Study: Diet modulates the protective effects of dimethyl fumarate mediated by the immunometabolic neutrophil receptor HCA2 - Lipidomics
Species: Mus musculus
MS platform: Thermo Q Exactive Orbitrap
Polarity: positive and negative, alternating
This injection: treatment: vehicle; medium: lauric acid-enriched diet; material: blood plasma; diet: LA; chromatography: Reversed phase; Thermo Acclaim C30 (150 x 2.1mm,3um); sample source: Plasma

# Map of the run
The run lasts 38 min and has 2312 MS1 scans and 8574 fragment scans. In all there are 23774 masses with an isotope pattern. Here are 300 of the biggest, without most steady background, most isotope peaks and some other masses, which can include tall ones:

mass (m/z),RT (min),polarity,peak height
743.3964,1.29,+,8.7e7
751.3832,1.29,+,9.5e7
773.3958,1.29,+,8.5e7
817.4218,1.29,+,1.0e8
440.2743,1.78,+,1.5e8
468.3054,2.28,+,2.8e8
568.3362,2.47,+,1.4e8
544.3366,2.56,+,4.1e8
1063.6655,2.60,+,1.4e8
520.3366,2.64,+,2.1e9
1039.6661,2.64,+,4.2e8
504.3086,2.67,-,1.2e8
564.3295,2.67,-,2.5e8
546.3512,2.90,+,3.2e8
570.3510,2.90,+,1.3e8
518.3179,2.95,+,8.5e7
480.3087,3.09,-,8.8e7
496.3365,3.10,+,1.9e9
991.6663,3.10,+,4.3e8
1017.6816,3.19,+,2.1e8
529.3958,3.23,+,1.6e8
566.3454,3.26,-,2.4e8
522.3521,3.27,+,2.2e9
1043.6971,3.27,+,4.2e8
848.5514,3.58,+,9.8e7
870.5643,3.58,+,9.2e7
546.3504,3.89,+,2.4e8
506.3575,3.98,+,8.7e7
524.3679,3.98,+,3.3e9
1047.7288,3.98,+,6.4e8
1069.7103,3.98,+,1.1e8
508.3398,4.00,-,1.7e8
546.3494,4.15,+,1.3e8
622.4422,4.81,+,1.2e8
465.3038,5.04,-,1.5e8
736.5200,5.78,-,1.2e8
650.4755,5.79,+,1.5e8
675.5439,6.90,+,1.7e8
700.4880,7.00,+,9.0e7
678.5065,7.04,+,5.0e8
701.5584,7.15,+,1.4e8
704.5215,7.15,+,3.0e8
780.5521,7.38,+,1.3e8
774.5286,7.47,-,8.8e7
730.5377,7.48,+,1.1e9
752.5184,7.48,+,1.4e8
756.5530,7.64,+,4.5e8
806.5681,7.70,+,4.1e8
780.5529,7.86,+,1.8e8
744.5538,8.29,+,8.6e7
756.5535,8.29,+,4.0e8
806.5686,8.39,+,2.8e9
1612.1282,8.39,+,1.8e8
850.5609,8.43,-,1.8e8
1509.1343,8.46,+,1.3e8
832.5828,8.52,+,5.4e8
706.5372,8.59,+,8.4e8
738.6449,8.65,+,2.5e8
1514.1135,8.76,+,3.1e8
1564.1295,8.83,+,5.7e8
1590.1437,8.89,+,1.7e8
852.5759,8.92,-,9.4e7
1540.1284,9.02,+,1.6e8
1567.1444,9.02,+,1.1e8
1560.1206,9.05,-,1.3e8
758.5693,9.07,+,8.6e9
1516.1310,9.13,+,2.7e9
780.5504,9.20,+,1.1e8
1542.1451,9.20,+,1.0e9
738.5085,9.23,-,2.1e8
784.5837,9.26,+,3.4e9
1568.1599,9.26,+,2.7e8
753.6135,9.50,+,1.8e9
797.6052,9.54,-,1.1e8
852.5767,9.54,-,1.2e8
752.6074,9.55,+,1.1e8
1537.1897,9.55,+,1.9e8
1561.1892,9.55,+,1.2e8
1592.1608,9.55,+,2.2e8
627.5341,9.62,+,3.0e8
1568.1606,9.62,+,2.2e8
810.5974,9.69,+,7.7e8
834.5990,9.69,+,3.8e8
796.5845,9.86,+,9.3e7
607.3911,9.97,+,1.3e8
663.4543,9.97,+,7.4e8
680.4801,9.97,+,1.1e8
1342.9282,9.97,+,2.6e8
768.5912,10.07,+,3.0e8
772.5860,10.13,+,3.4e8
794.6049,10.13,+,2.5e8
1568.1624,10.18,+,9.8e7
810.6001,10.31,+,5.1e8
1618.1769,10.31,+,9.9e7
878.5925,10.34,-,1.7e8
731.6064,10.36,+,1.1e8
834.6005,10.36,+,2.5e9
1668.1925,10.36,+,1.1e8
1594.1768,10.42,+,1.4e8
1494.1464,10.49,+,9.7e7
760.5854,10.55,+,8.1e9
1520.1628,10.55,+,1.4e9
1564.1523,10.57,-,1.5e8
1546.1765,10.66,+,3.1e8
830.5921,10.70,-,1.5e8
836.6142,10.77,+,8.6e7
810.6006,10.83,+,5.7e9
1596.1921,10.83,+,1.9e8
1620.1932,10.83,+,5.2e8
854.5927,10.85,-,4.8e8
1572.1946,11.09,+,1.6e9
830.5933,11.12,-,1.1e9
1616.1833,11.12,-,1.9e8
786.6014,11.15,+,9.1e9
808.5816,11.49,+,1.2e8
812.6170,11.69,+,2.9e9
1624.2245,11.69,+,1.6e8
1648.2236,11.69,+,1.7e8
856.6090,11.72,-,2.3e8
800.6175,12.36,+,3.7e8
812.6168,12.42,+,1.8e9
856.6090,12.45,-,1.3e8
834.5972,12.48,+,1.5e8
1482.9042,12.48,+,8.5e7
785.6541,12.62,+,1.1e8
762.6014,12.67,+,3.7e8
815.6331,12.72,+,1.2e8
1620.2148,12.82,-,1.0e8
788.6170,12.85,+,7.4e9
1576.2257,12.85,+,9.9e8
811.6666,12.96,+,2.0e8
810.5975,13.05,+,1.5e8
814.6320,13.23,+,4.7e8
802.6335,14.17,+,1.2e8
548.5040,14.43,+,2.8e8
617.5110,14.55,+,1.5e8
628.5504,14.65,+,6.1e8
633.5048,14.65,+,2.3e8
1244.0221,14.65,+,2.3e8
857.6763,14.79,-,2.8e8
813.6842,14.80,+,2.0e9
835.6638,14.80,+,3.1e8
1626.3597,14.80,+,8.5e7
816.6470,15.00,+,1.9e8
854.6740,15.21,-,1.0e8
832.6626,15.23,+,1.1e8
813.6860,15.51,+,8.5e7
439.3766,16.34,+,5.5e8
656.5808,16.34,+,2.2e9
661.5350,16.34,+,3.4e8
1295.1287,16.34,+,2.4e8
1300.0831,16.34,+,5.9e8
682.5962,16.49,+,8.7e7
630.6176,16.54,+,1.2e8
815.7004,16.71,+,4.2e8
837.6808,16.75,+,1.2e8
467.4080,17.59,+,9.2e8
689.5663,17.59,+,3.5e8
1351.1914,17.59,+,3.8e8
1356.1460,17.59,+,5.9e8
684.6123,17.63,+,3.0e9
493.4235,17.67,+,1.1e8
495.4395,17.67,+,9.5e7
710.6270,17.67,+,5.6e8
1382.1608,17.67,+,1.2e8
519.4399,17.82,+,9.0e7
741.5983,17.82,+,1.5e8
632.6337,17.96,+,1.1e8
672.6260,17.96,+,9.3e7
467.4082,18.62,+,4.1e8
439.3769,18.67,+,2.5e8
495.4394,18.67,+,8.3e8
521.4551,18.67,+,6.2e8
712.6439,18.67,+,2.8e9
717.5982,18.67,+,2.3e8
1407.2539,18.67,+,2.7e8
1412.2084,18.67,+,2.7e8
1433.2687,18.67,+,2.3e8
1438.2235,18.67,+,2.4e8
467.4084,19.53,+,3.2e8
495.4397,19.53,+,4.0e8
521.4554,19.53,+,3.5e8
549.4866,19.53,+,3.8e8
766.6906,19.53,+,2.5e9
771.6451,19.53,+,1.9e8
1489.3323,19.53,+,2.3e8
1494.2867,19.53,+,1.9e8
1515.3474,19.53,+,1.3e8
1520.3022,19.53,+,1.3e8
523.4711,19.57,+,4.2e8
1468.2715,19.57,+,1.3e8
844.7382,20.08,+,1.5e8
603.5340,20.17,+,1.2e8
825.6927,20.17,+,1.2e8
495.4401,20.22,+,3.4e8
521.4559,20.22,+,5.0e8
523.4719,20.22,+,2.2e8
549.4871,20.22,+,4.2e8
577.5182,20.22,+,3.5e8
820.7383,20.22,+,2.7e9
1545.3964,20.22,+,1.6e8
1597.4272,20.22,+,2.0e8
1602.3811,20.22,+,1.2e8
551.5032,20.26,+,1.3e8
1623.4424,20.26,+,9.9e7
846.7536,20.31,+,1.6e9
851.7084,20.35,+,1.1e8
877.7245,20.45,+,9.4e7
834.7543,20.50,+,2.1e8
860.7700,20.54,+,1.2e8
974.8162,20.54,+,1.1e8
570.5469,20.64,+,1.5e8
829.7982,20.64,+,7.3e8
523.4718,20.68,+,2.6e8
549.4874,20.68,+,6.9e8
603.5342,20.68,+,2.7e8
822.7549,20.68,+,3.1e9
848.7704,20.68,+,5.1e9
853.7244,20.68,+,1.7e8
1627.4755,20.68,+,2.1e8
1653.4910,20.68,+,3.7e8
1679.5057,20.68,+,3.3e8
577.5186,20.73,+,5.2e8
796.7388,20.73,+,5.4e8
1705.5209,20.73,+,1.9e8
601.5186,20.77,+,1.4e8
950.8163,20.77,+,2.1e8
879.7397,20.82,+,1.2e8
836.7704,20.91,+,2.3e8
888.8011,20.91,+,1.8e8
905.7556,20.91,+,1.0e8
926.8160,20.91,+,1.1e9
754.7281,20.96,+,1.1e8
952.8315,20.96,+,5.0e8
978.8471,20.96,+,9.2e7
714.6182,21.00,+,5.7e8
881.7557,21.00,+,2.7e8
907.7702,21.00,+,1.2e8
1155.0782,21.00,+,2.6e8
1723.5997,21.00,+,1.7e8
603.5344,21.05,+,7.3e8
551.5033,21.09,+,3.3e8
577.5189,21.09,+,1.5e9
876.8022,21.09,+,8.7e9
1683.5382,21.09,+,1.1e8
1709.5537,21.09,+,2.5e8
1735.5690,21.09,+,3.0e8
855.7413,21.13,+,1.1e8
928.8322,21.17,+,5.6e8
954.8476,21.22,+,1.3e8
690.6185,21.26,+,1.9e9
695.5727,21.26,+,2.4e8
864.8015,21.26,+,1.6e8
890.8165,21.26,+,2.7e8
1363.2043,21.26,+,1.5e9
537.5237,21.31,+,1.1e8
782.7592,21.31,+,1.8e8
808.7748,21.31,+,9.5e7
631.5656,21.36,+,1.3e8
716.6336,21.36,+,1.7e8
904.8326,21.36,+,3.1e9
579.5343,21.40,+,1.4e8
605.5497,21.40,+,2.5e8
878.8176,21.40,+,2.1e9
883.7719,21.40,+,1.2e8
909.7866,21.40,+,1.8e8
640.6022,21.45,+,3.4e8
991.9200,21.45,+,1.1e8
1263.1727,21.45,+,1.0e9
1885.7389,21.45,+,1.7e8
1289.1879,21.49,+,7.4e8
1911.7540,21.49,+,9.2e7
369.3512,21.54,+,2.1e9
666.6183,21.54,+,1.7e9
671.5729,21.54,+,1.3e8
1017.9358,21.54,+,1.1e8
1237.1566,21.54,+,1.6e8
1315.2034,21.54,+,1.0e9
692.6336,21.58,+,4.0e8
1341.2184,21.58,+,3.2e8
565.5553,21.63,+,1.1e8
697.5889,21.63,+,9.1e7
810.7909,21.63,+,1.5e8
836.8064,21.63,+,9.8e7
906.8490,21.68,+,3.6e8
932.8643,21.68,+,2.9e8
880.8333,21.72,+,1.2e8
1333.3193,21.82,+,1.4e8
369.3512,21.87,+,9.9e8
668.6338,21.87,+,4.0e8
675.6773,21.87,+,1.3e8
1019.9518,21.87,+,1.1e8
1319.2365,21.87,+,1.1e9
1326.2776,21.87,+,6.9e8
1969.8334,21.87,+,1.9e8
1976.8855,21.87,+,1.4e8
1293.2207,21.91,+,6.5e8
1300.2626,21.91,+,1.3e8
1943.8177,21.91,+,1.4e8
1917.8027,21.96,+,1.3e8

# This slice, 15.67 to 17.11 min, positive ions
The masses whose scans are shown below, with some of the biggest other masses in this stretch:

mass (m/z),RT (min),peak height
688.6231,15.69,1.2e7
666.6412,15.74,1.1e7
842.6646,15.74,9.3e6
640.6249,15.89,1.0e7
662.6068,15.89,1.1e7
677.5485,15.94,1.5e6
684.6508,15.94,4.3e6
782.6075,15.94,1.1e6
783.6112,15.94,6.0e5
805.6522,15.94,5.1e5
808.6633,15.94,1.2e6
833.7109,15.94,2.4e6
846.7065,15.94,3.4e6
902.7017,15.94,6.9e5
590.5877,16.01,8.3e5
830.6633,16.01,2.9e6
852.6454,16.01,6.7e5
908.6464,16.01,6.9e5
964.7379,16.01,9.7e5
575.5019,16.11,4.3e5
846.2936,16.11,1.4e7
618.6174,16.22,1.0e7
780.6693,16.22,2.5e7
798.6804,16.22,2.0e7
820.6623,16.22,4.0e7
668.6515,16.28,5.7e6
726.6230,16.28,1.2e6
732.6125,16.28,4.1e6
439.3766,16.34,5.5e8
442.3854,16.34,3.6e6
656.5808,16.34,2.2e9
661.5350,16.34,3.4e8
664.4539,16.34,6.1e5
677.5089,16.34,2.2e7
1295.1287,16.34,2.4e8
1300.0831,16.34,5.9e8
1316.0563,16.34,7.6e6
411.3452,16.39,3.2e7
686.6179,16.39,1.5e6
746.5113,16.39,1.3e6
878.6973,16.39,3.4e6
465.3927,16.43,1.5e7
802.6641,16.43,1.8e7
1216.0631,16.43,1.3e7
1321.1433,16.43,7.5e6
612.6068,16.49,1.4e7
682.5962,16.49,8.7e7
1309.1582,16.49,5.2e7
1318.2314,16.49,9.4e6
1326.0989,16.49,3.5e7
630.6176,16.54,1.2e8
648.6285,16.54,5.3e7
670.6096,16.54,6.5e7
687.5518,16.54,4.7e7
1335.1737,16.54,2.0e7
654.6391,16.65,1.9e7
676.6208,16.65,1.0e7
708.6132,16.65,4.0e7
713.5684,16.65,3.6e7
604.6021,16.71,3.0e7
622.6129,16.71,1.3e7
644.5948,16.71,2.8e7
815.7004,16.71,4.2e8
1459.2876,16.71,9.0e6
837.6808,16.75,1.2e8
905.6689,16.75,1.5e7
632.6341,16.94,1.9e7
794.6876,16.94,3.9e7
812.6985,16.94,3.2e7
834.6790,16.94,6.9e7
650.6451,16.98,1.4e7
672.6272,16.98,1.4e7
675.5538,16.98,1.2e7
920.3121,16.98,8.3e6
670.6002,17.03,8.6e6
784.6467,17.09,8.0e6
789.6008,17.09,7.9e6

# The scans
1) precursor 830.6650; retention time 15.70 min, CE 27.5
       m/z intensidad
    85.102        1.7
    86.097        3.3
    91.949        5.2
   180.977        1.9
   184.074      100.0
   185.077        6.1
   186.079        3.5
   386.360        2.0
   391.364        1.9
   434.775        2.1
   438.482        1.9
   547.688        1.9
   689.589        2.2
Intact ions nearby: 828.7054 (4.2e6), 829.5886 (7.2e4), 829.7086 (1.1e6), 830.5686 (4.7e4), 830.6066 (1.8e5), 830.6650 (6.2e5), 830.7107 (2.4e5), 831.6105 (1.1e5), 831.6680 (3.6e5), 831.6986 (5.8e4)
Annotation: phosphatidylcholine; PC 39:1; C47H92NO8P; [M+H]+. Only the total of carbons and double bonds is known.
Peaks: 184.074 C5H15NO4P+

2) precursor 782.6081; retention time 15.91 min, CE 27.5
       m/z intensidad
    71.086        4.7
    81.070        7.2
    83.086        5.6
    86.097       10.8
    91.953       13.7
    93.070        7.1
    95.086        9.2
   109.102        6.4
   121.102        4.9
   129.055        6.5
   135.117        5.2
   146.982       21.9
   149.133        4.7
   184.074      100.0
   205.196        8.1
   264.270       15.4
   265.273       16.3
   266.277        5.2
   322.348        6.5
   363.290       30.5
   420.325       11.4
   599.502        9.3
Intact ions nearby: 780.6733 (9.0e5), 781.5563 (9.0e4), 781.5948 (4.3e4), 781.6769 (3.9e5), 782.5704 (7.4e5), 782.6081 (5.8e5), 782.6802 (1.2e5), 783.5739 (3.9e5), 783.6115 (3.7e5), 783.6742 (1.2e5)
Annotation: Tentative composition C45H85NO7P+. The spectrum may be mixed.
Peaks: 599.502 C39H67O4+ | 363.290 C23H39O3+ | 322.348 C22H44N+ | 264.270 C18H34N+ | 205.196 C15H25+ | 184.074 C5H15NO4P+ | 149.133 C11H17+ | 135.117 C10H15+ | 129.055 C6H9O3+ | 121.102 C9H13+ | 109.102 C8H13+ | 95.086 C7H11+ | 93.070 C7H9+ | 86.097 C5H12N+ | 83.086 C6H11+ | 81.070 C6H9+ | 71.086 C5H11+

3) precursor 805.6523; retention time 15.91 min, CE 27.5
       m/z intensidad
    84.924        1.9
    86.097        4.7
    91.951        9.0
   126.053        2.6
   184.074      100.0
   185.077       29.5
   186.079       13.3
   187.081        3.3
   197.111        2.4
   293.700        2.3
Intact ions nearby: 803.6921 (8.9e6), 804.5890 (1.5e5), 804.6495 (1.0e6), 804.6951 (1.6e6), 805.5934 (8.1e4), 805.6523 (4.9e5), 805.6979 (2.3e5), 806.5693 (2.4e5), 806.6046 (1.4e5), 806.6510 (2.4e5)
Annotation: Likely the lipid PC 37:0 (C45H90NO8P, [M+H]+). What was isolated is the M+1 isotope of that ion.

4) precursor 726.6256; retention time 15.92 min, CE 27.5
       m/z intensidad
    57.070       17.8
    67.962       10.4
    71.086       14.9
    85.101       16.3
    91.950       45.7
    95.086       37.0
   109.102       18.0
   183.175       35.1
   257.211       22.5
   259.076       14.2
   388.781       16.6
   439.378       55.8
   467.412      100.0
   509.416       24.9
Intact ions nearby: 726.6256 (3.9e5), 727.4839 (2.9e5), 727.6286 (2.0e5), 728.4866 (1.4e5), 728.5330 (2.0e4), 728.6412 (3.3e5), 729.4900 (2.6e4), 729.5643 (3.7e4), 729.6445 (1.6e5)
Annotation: Tentative composition C43H84NO7+.
Peaks: 467.412 C29H55O4+ | 439.378 C27H51O4+ | 257.211 C15H29O3+ | 183.175 C12H23O+ | 109.102 C8H13+ | 95.086 C7H11+ | 85.101 C6H13+ | 71.086 C5H11+ | 57.070 C4H9+

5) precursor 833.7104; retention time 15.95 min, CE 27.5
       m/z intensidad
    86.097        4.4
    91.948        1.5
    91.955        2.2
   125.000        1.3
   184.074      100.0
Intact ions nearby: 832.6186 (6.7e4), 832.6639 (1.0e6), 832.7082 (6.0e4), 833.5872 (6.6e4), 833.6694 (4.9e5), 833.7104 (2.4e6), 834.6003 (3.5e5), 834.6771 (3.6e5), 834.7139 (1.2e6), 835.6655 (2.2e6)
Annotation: C47H98N2O7P+; most likely C47H97N2O7P as [M+H]+. No structure assigned.
Peaks: 184.074 C5H15NO4P+ | 86.097 C5H12N+

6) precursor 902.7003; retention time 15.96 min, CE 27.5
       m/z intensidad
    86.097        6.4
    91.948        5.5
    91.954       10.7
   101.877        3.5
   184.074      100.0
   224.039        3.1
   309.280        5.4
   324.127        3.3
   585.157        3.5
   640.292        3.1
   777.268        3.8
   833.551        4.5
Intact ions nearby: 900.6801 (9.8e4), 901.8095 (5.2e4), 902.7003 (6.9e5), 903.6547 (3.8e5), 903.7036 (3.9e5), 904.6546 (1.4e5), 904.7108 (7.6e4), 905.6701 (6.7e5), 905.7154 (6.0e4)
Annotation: Likely the lipid PC O-46:7 (C54H96NO7P, [M+H]+).
Peaks: 309.280 C20H37O2+ | 184.074 C5H15NO4P+ | 86.097 C5H12N+

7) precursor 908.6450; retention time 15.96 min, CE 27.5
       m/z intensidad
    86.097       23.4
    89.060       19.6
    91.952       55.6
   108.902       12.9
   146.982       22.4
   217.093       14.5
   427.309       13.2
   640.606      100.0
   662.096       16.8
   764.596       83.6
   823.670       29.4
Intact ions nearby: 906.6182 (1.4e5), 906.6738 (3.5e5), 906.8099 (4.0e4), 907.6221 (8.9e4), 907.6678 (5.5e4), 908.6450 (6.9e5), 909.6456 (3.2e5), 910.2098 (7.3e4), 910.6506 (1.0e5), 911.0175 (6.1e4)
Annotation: Small ions: 89.060 C4H9O2+, 86.097 C5H12N+. Commonly read as 89.060 (polyethylene glycol unit), 86.097 (leucine or isoleucine immonium), though other structures fit.

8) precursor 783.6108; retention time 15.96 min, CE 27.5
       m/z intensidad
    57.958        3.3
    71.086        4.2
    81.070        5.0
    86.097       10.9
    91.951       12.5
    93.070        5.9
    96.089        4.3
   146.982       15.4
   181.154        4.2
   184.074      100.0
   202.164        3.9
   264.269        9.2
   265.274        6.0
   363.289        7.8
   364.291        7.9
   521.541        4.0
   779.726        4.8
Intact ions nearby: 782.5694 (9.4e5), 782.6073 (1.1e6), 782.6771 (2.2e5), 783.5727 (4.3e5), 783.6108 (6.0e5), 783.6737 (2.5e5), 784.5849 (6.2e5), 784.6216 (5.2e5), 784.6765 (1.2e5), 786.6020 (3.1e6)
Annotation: Small ions: 93.070 C7H9+, 86.097 C5H12N+, 81.070 C6H9+. The spectrum may be mixed.

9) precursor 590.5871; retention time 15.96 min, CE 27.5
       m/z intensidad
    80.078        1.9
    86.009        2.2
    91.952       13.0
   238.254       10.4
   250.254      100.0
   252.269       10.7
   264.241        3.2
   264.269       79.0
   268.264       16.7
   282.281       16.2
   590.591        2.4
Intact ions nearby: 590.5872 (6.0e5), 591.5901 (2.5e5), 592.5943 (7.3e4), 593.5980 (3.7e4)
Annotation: [M+H-H2O]+ of Cer 39:1;O2, C39H77NO3 (rule-based lipid annotation).
Peaks: 590.591 precursor | 282.281 C18H36NO+ | 268.264 C17H34NO+ | 264.269 C18H34N+ | 252.269 C17H34N+ | 250.254 C17H32N+ | 238.254 C16H32N+

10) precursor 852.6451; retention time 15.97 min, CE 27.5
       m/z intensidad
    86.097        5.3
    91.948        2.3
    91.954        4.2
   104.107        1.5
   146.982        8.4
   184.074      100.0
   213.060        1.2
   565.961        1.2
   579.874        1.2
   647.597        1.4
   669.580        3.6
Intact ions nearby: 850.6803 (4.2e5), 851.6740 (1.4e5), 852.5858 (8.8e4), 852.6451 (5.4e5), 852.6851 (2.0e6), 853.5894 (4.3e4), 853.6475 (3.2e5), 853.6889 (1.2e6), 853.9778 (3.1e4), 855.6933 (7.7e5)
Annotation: This mass peaks at the same time as that of scan 1, and the two masses fit one molecule, C47H92NO8P, as [M+H]+ there and [M+Na]+ here. From this scan alone: Tentative composition C49H91NO8P+. The spectrum may be mixed.
Peaks: 184.074 C5H15NO4P+ | 86.097 C5H12N+

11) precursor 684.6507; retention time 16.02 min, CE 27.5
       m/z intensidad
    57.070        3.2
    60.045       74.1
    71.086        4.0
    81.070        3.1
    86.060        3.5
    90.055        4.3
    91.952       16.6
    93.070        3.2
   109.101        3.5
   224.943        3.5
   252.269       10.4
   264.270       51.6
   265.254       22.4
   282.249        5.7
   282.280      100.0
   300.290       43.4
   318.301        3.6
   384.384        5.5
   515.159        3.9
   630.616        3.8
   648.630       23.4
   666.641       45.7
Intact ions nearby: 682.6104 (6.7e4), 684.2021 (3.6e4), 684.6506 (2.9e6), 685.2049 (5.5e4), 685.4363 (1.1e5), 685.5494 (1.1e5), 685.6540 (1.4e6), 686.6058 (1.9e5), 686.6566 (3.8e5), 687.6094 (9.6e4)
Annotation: C42H86NO5+; most likely C42H85NO5 as [M+H]+. No structure assigned. Class: Sphingolipids.
Peaks: 666.641 C42H84NO4+ (H2O lost) | 648.630 C42H82NO3+ (2 H2O lost) | 384.384 C24H50NO2+ | 300.290 C18H38NO2+ | 282.280 C18H36NO+ | 265.254 C18H33O+ | 264.270 C18H34N+ | 252.269 C17H34N+ | 90.055 C3H8NO2+ | 60.045 C2H6NO+

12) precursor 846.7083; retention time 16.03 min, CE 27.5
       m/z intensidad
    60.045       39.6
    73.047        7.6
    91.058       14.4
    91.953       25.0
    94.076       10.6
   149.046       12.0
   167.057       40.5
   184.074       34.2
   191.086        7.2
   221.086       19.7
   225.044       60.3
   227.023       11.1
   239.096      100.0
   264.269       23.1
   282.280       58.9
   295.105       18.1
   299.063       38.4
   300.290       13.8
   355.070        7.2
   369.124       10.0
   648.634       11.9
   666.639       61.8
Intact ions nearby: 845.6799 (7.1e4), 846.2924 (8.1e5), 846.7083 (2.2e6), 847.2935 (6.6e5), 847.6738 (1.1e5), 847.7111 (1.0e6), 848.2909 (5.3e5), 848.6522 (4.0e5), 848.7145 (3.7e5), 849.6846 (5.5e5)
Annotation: Reads as siloxane background ion. This scan alone may not settle the call.

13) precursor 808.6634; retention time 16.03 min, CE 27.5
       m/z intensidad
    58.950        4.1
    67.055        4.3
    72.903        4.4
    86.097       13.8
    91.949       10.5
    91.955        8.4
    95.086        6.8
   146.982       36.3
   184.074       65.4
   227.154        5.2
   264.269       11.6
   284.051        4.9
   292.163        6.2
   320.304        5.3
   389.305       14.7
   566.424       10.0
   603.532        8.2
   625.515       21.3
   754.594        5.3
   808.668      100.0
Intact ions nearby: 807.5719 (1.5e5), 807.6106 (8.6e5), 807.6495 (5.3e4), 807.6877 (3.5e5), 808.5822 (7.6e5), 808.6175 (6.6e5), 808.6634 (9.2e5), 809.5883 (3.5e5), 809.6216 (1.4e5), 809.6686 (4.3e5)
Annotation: Small ions: 95.086 C7H11+, 86.097 C5H12N+, 67.055 C5H7+. The spectrum may be mixed.

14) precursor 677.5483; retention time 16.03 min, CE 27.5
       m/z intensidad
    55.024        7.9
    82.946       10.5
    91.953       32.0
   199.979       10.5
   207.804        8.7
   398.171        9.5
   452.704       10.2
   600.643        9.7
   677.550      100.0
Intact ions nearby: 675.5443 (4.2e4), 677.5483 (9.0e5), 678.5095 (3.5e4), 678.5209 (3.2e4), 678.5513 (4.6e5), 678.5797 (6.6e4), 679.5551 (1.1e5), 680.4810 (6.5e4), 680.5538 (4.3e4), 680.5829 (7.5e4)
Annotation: Reads as inorganic or metal-containing ion.

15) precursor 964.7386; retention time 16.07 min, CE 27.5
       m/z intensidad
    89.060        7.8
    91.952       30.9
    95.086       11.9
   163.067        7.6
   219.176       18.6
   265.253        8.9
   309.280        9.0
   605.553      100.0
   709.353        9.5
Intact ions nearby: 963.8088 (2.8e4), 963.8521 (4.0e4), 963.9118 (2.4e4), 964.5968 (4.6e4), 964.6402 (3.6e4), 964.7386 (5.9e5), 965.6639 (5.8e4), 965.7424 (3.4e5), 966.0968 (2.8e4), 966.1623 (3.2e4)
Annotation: Small ions: 95.086 C7H11+, 89.060 C4H9O2+.

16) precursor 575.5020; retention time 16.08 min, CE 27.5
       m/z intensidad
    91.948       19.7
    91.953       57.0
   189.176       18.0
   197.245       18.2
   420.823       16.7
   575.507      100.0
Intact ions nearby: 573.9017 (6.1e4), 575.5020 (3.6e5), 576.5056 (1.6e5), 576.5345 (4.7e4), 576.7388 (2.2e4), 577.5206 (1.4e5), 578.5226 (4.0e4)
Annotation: Reads as inorganic or metal-containing ion.

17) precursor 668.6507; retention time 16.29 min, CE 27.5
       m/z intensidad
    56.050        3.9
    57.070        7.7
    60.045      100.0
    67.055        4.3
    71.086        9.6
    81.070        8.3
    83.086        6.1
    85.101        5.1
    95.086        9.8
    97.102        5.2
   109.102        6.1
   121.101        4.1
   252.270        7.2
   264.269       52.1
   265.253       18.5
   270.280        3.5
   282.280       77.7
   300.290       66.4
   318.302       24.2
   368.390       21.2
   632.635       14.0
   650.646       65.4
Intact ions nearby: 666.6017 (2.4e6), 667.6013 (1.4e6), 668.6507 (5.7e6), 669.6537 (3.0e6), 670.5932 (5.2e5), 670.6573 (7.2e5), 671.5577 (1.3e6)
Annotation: C42H86NO4+; most likely C42H85NO4 as [M+H]+. No structure assigned. Class: Sphingolipids.
Peaks: 650.646 C42H84NO3+ (H2O lost) | 632.635 C42H82NO2+ (2 H2O lost) | 368.390 C24H50NO+ | 318.302 C18H40NO3+ | 300.290 C18H38NO2+ | 282.280 C18H36NO+ | 265.253 C18H33O+ | 264.269 C18H34N+ | 252.270 C17H34N+ | 121.101 C9H13+ | 109.102 C8H13+ | 97.102 C7H13+ | 95.086 C7H11+ | 85.101 C6H13+ | 83.086 C6H11+ | 81.070 C6H9+ | 71.086 C5H11+ | 67.055 C5H7+ | 60.045 C2H6NO+ | 57.070 C4H9+

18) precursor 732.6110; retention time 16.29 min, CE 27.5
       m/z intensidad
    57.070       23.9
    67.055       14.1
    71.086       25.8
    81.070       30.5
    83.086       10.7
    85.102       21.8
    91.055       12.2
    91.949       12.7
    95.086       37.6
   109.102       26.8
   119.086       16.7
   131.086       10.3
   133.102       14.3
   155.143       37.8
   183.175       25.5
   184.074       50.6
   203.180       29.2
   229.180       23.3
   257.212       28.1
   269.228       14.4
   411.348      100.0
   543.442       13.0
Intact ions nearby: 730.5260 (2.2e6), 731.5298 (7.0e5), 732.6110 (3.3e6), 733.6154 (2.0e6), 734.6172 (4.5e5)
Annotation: Level 3: TG 42:4 | C45H78O6 | [M+NH4]+.
Peaks: 543.442 C35H59O4+ | 411.348 C25H47O4+ | 269.228 C20H29+ | 257.212 C15H29O3+ | 229.180 C13H25O3+ | 203.180 C15H23+ | 183.175 C12H23O+ | 155.143 C10H19O+ | 133.102 C10H13+ | 131.086 C10H11+ | 119.086 C9H11+ | 109.102 C8H13+ | 95.086 C7H11+ | 91.055 C7H7+ | 85.102 C6H13+ | 83.086 C6H11+ | 81.070 C6H9+ | 71.086 C5H11+ | 67.055 C5H7+ | 57.070 C4H9+

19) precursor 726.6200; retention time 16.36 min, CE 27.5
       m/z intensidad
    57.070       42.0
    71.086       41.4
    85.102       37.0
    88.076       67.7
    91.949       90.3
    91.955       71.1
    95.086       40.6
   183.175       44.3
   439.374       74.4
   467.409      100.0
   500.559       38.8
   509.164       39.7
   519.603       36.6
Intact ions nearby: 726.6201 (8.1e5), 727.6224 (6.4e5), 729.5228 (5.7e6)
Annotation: Tentative composition C43H84NO7+.
Peaks: 467.409 C29H55O4+ | 183.175 C12H23O+ | 95.086 C7H11+ | 85.102 C6H13+ | 71.086 C5H11+ | 57.070 C4H9+

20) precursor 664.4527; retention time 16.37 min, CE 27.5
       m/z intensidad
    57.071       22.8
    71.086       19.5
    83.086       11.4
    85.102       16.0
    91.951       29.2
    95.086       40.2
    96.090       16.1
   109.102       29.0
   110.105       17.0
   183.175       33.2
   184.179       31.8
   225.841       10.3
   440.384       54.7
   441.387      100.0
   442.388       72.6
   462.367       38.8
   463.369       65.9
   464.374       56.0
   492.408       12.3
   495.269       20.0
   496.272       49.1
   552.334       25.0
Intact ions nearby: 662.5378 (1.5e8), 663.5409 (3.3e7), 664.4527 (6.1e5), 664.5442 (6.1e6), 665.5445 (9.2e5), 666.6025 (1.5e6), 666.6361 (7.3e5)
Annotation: Small ions: 109.102 C8H13+, 95.086 C7H11+, 85.102 C6H13+, 83.086 C6H11+, 71.086 C5H11+, 57.071 C4H9+. The spectrum may be mixed.

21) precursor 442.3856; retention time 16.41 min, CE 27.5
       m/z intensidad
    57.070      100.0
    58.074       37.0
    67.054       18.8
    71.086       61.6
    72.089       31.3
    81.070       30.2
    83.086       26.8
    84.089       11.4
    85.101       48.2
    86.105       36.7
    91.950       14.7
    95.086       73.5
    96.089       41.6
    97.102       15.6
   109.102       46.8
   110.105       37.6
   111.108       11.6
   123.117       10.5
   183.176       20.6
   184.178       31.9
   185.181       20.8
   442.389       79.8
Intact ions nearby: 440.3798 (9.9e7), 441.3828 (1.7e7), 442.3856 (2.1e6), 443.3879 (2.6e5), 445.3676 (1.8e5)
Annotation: Small ions: 123.117 C9H15+, 109.102 C8H13+, 97.102 C7H13+, 95.086 C7H11+, 85.101 C6H13+, 83.086 C6H11+, 81.070 C6H9+, 71.086 C5H11+, 67.054 C5H7+, 57.070 C4H9+. Tentative formulas, best first: C26H52NO4+ 0.17.

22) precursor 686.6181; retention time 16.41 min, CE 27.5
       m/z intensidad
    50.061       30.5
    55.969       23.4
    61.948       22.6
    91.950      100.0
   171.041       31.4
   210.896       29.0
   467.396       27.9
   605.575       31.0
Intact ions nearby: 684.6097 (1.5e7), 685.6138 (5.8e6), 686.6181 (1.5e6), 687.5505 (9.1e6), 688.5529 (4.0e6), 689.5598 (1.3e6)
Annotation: Reads as inorganic or metal-containing ion.

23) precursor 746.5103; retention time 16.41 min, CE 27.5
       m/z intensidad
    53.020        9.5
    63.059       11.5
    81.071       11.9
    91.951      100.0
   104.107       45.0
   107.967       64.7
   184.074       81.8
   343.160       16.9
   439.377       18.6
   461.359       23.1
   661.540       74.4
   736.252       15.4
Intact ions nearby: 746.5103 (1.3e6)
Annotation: Precursor ion composition C43H73NO7P+; no structure assigned.
Peaks: 439.377 C27H51O4+ | 184.074 C5H15NO4P+ | 104.107 C5H14NO+ | 81.071 C6H9+

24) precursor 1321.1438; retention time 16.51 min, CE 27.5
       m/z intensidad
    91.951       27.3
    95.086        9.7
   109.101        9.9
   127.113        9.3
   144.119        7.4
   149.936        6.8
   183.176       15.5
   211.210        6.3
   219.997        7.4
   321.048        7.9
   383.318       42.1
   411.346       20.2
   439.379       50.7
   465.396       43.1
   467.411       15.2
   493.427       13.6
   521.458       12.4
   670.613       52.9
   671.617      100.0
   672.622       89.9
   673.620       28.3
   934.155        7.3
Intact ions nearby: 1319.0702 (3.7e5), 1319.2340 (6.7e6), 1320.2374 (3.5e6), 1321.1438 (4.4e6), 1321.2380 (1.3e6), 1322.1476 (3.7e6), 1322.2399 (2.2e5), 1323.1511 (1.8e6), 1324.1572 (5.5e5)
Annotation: Small ions: 109.101 C8H13+, 95.086 C7H11+.

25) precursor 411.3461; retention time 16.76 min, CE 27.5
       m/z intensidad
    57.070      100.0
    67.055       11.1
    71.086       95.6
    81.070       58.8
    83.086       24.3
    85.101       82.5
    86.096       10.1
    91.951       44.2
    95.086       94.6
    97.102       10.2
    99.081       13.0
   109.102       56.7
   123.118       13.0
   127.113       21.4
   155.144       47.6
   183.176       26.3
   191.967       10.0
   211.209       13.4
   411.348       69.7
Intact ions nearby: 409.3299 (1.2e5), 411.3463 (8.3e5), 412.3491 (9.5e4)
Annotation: Small ions: 123.118 C9H15+, 109.102 C8H13+, 97.102 C7H13+, 95.086 C7H11+, 86.096 C5H12N+, 85.101 C6H13+, 83.086 C6H11+, 81.070 C6H9+, 71.086 C5H11+, 67.055 C5H7+, 57.070 C4H9+.

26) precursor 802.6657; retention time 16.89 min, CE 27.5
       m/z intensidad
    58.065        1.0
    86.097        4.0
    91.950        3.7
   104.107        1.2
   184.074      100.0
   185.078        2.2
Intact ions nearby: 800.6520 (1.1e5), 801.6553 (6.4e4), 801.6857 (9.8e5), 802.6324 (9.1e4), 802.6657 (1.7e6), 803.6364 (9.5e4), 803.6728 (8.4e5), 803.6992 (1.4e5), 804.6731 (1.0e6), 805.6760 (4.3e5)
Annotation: [M+H]+ of PC O-38:1, C46H92NO7P (rule-based lipid annotation).
Peaks: 184.074 C5H15NO4P+

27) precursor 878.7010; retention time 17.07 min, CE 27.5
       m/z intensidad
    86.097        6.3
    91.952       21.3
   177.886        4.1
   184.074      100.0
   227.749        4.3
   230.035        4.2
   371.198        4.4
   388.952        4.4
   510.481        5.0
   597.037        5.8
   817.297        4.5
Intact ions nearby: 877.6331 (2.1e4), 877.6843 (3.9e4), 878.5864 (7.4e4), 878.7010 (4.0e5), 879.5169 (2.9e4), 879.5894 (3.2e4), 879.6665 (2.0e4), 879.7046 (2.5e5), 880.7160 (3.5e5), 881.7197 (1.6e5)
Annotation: ether phosphatidylcholine; PC O-44:5; C52H96NO7P; [M+H]+.
Peaks: 371.198 C19H32O5P+ | 184.074 C5H15NO4P+ | 86.097 C5H12N+

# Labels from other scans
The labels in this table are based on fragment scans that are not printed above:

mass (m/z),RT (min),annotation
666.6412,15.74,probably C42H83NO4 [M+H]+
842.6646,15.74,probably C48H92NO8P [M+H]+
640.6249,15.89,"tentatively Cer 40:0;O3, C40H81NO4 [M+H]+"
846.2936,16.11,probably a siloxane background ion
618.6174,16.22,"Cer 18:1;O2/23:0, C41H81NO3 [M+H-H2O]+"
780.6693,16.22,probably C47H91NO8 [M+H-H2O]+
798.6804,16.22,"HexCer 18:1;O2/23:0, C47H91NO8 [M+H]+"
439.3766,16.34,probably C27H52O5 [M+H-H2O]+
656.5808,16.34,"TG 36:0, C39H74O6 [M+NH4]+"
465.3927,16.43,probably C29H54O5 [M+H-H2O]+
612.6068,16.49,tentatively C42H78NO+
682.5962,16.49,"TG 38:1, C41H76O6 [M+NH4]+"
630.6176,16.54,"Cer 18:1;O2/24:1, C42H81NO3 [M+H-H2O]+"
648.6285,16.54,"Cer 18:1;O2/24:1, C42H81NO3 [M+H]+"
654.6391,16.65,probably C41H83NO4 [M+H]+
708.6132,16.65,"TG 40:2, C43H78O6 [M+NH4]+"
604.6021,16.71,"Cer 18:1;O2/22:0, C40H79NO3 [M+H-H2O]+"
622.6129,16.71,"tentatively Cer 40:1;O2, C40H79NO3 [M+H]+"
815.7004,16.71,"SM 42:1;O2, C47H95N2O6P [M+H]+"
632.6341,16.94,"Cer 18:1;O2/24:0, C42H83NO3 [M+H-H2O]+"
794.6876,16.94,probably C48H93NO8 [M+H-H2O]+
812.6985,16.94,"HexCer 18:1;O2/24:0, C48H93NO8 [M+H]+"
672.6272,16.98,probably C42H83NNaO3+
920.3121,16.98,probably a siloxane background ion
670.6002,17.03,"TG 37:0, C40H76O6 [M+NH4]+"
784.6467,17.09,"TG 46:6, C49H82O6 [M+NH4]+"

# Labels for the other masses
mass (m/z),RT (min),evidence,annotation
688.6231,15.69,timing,probably [M+Na]+ of the molecule that gives 666.6412 (C42H83NO4)
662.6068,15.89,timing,probably [M+Na]+ of the molecule that gives 640.6249 (tentatively Cer 40:0;O3)
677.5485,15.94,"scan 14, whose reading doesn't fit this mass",unlabelled
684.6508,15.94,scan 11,probably C42H85NO5 [M+H]+
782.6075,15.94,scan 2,tentatively C45H85NO7P+ (the spectrum may be mixed)
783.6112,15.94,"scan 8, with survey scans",probably an isotope peak of 782.6075
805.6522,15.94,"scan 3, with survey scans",probably an isotope peak of 804.6493
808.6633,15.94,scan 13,unlabelled
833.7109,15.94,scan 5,probably C47H97N2O7P [M+H]+
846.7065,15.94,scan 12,probably a siloxane background ion
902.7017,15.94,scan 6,"likely PC O-46:7, C54H96NO7P [M+H]+"
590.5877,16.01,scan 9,"Cer 39:1;O2, C39H77NO3 [M+H-H2O]+"
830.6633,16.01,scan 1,"PC 39:1, C47H92NO8P [M+H]+"
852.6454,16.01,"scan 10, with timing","tentatively C49H91NO8P+ (the spectrum may be mixed), though it may just be [M+Na]+ of the molecule that gives 830.6633 (PC 39:1)"
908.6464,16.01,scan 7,unlabelled
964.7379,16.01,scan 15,unlabelled
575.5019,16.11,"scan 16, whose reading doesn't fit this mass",unlabelled
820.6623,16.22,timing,probably [M+Na]+ of the molecule that gives 798.6804 (HexCer 18:1;O2/23:0)
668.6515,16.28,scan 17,probably C42H85NO4 [M+H]+
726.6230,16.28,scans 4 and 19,tentatively C43H84NO7+
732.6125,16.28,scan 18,"TG 42:4, C45H78O6 [M+NH4]+"
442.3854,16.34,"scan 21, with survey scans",probably an isotope peak of 439.3766
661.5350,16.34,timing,probably [M+Na]+ of the molecule that gives 656.5808 (TG 36:0)
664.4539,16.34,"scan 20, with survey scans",probably an isotope peak of 663.4505
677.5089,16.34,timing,probably [M+K]+ of the molecule that gives 656.5808 (TG 36:0)
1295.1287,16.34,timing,probably [2M+NH4]+ of the molecule that gives 656.5808 (TG 36:0)
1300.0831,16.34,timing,probably [2M+Na]+ of the molecule that gives 656.5808 (TG 36:0)
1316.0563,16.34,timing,probably [2M+K]+ of the molecule that gives 656.5808 (TG 36:0)
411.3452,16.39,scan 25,unlabelled
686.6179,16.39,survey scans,probably an isotope peak of 682.5962
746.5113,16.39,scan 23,C43H73NO7P+
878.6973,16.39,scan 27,"PC O-44:5, C52H96NO7P [M+H]+"
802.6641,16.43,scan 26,"PC O-38:1, C46H92NO7P [M+H]+"
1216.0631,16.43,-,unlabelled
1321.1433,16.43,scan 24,unlabelled
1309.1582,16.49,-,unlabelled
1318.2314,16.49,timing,probably [2M+Na]+ of the molecule that gives 648.6285 (Cer 18:1;O2/24:1)
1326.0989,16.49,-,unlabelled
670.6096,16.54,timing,probably [M+Na]+ of the molecule that gives 648.6285 (Cer 18:1;O2/24:1)
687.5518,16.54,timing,probably [M+Na]+ of the molecule that gives 682.5962 (TG 38:1)
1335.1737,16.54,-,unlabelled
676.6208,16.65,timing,probably [M+Na]+ of the molecule that gives 654.6391 (C41H83NO4)
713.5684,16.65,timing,probably [M+Na]+ of the molecule that gives 708.6132 (TG 40:2)
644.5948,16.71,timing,probably [M+Na]+ of the molecule that gives 622.6129 (tentatively Cer 40:1;O2)
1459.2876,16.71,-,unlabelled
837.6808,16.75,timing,probably [M+Na]+ of the molecule that gives 815.7004 (SM 42:1;O2)
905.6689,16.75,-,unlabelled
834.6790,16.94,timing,probably [M+Na]+ of the molecule that gives 812.6985 (HexCer 18:1;O2/24:0)
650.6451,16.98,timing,probably [M+H]+ of the molecule that gives 632.6341 (Cer 18:1;O2/24:0)
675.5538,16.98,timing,probably [M+Na]+ of the molecule that gives 670.6002 (TG 37:0)
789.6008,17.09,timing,probably [M+Na]+ of the molecule that gives 784.6467 (TG 46:6)

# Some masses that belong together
- At 15.74 min, 2 masses probably come from one molecule, C42H83NO4: 666.6412 [M+H]+ and 688.6231 [M+Na]+.
- At 15.89 min, 2 masses probably come from one molecule, tentatively Cer 40:0;O3 (C40H81NO4): 640.6249 [M+H]+ and 662.6068 [M+Na]+.
- At 16.22 min, 2 masses probably come from one molecule, HexCer 18:1;O2/23:0 (C47H91NO8): 798.6804 [M+H]+ and 820.6623 [M+Na]+.
- At 16.34 min, 6 masses probably come from one molecule, TG 36:0 (C39H74O6): 656.5808 [M+NH4]+, 661.5350 [M+Na]+, 677.5089 [M+K]+, 1300.0831 [2M+Na]+, 1295.1287 [2M+NH4]+ and 1316.0563 [2M+K]+.
- At 16.49 min, 2 masses probably come from one molecule, TG 38:1 (C41H76O6): 682.5962 [M+NH4]+ and 687.5518 [M+Na]+.
- At 16.54 min, 3 masses probably come from one molecule, Cer 18:1;O2/24:1 (C42H81NO3): 648.6285 [M+H]+, 670.6096 [M+Na]+ and 1318.2314 [2M+Na]+.
- At 16.65 min, 2 masses probably come from one molecule, TG 40:2 (C43H78O6): 708.6132 [M+NH4]+ and 713.5684 [M+Na]+.
- At 16.65 min, 2 masses probably come from one molecule, C41H83NO4: 654.6391 [M+H]+ and 676.6208 [M+Na]+.
- At 16.71 min, 2 masses probably come from one molecule, SM 42:1;O2 (C47H95N2O6P): 815.7004 [M+H]+ and 837.6808 [M+Na]+.
- At 16.71 min, 2 masses probably come from one molecule, tentatively Cer 40:1;O2 (C40H79NO3): 622.6129 [M+H]+ and 644.5948 [M+Na]+.
- At 16.94 min, 2 masses probably come from one molecule, HexCer 18:1;O2/24:0 (C48H93NO8): 812.6985 [M+H]+ and 834.6790 [M+Na]+.
- At 16.94 min, 2 masses probably come from one molecule, Cer 18:1;O2/24:0 (C42H83NO3): 632.6341 [M+H-H2O]+ and 650.6451 [M+H]+.
- At 17.03 min, 2 masses probably come from one molecule, TG 37:0 (C40H76O6): 670.6002 [M+NH4]+ and 675.5538 [M+Na]+.
- At 17.09 min, 2 masses probably come from one molecule, TG 46:6 (C49H82O6): 784.6467 [M+NH4]+ and 789.6008 [M+Na]+.